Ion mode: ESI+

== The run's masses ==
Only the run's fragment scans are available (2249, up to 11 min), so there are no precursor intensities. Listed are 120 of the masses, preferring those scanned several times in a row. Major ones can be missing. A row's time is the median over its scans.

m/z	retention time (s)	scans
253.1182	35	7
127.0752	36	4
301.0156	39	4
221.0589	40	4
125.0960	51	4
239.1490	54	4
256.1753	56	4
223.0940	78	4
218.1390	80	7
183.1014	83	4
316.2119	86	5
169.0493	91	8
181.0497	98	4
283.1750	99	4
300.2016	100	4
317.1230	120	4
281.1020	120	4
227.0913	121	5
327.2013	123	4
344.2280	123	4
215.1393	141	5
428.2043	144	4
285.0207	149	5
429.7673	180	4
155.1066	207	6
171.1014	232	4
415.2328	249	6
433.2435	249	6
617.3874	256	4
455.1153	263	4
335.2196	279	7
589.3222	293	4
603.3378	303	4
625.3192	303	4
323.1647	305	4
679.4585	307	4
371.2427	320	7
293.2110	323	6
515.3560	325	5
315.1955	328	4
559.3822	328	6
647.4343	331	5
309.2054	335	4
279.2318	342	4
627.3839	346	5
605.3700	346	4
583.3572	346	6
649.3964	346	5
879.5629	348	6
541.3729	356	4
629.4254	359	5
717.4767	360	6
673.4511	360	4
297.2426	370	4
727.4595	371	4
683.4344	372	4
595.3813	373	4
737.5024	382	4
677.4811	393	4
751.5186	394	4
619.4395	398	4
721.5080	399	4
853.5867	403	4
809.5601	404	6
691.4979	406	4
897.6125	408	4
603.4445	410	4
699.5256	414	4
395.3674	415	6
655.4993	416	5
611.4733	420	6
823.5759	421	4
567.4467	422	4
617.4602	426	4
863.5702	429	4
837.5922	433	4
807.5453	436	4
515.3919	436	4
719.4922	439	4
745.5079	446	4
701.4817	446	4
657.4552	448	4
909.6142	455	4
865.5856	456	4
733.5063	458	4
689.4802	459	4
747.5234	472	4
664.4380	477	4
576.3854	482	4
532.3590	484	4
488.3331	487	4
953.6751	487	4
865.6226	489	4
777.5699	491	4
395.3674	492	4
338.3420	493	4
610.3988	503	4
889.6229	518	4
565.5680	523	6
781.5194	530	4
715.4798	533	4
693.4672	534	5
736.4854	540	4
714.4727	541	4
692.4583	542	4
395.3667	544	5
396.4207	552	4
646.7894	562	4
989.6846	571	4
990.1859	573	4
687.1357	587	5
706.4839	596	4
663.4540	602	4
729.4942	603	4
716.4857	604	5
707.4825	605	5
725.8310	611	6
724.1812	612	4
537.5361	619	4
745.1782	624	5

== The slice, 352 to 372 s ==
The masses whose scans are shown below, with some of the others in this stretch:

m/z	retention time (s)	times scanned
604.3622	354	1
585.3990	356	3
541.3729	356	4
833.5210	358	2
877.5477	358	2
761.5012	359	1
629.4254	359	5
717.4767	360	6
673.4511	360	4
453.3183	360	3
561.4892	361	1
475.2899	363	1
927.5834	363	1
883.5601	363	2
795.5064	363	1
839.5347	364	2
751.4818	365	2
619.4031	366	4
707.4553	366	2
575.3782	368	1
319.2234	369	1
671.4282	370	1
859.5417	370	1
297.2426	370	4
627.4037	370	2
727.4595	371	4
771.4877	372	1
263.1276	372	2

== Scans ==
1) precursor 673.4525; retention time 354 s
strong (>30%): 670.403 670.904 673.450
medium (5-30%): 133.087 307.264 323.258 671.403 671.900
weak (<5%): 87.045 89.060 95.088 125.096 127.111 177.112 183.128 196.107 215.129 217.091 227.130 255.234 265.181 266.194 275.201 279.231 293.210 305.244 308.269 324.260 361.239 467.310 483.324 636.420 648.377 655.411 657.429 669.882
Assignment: Fragments with one fitting formula: 125.096 C8H13O+, 89.060 C4H9O2+.

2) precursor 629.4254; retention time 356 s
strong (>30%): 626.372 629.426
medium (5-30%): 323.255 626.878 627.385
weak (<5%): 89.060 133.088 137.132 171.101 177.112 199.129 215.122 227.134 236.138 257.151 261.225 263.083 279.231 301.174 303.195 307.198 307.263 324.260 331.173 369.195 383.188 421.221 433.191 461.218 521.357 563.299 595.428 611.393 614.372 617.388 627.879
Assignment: Fragments with one fitting formula: 171.101 C9H15O3+, 89.060 C4H9O2+.

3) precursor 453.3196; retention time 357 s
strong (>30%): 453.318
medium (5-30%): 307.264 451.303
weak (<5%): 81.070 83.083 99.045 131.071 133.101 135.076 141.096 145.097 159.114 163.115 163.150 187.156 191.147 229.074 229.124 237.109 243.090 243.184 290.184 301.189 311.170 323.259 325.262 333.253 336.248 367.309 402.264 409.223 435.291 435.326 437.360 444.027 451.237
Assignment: Ion formula probably C24H46NaO6+. This scan alone may not settle the call.

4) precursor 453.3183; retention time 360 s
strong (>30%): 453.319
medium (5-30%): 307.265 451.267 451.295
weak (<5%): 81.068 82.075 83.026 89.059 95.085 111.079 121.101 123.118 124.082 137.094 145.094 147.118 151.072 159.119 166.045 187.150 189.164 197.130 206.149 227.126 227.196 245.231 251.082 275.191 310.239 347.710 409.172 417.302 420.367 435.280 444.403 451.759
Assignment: Ion formula probably C24H46NaO6+. This scan alone may not settle the call.

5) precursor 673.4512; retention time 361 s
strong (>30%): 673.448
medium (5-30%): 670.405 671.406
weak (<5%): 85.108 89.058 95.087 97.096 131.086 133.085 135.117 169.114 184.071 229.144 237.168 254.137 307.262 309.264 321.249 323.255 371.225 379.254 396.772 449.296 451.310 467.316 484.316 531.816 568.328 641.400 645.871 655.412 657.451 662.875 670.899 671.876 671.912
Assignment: Fragments with one fitting formula: 135.117 C10H15+, 131.086 C10H11+.

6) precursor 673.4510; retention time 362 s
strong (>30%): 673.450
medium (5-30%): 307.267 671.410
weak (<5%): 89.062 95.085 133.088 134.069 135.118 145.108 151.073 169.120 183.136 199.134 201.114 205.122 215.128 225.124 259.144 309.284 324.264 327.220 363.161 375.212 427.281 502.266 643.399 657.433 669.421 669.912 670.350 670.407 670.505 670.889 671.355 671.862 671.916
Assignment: Fragments with one fitting formula: 145.108 C5H13N4O+, 95.085 C7H11+.

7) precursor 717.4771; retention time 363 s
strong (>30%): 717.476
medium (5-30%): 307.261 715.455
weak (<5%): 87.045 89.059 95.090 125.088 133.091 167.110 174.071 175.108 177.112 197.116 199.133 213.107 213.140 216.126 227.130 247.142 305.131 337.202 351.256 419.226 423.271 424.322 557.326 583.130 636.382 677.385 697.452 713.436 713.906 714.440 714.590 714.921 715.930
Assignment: Ion formula probably C36H70NaO12+. The call may need more than this one scan.

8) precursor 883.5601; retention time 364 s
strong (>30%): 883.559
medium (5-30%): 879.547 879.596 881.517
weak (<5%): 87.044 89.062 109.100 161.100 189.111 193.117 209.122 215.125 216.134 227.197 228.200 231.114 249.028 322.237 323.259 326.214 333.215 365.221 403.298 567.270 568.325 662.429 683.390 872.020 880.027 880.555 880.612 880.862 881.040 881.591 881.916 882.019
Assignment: Ion formula C42H84NaO17+; adduct and structure open. This ion alone may not settle the call.

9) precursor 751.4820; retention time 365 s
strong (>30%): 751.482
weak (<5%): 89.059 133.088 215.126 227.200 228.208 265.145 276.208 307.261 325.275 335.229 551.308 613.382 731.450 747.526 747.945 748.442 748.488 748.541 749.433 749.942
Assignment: Ion formula probably C36H72NaO14+. This scan alone may not settle the call.

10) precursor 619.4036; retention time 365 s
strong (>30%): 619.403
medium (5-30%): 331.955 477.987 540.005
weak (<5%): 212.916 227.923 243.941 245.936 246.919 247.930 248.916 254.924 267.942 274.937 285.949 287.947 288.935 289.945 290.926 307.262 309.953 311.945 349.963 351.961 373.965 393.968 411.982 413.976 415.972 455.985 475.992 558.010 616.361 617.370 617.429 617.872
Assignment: Ion formula probably C30H60NaO11+. This scan alone may not settle the call.

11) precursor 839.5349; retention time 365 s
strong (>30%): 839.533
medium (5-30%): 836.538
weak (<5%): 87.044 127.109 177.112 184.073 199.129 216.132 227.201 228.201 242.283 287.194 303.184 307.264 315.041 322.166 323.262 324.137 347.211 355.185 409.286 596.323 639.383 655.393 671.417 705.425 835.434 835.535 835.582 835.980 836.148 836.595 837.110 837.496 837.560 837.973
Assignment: Ion formula probably C40H80NaO16+. This ion alone may not settle the call.

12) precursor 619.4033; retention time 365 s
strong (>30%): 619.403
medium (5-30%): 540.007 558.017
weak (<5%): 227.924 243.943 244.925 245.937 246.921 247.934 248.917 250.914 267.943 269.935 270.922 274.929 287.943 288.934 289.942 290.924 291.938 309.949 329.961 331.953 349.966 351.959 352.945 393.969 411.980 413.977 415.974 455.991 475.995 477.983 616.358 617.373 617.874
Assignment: Ion formula C30H60NaO11+; adduct and structure open. This scan alone may not settle the call.

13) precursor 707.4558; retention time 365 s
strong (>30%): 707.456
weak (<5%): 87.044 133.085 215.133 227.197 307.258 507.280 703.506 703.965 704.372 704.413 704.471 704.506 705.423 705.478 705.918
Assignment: Ion formula probably C34H68NaO13+. This scan alone may not settle the call.

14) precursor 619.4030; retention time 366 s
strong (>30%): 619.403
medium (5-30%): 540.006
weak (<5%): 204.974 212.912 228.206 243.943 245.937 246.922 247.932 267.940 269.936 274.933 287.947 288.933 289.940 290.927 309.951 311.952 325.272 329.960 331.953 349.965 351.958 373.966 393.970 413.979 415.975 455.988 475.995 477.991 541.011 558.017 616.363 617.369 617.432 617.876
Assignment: Ion formula probably C30H60NaO11+. This scan alone may not settle the call.

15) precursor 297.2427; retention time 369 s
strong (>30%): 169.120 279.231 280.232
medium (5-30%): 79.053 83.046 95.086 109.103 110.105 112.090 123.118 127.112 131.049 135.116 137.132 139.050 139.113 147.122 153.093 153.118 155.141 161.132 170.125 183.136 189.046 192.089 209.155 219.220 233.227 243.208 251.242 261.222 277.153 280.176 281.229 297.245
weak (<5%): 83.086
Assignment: Ion formula C18H33O3+; adduct and structure open. This scan alone may not settle the call.
Peak assignments:
  79.053 C6H7+
  83.086 C6H11+
  95.086 C7H11+
  127.112 C8H15O+ (loss of C10H18O2)
  135.116 C10H15+ (loss of C8H18O3)
  137.132 C10H17+ (loss of C8H16O3)
  161.132 C12H17+
  233.227 C17H29+ (loss of CH2O2 + H2O)
  279.231 C18H31O2+ (loss of H2O)
  297.245 C18H33O3+ precursor

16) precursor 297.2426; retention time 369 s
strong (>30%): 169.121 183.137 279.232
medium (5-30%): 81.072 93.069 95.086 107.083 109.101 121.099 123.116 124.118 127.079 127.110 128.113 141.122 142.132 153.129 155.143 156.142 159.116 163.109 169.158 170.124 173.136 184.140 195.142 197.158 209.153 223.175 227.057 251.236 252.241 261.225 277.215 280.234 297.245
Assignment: Ion formula C18H33O3+; adduct and structure open. This scan alone may not settle the call.

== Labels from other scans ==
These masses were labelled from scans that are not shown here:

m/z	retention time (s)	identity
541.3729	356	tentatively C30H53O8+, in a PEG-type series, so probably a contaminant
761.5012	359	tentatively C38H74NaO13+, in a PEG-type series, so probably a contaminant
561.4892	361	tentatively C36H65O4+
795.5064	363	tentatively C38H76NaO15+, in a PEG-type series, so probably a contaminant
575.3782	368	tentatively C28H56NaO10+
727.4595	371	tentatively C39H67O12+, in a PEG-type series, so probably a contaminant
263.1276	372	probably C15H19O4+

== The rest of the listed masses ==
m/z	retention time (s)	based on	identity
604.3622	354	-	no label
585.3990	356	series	likely an ethoxylated polymer, in a series 44.026 Da apart in neutral mass
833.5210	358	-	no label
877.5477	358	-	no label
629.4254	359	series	likely an ethoxylated polymer, in a series 44.026 Da apart in neutral mass
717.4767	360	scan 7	tentatively C36H70NaO12+, in a PEG-type series, so probably a contaminant
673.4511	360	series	likely an ethoxylated polymer, in a series 44.026 Da apart in neutral mass
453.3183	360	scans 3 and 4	tentatively C24H46NaO6+
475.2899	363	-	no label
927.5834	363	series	likely an ethoxylated polymer, in a series 44.026 Da apart in neutral mass
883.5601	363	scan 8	probably C42H84NaO17+, in a PEG-type series, so probably a contaminant
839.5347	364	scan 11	tentatively C40H80NaO16+, in a PEG-type series, so probably a contaminant
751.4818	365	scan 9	tentatively C36H72NaO14+, in a PEG-type series, so probably a contaminant
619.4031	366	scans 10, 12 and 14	tentatively C30H60NaO11+
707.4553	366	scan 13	tentatively C34H68NaO13+, in a PEG-type series, so probably a contaminant
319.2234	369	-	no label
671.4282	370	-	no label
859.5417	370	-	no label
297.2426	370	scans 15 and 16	probably C18H33O3+
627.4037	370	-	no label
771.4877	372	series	likely an ethoxylated polymer, in a series 44.026 Da apart in neutral mass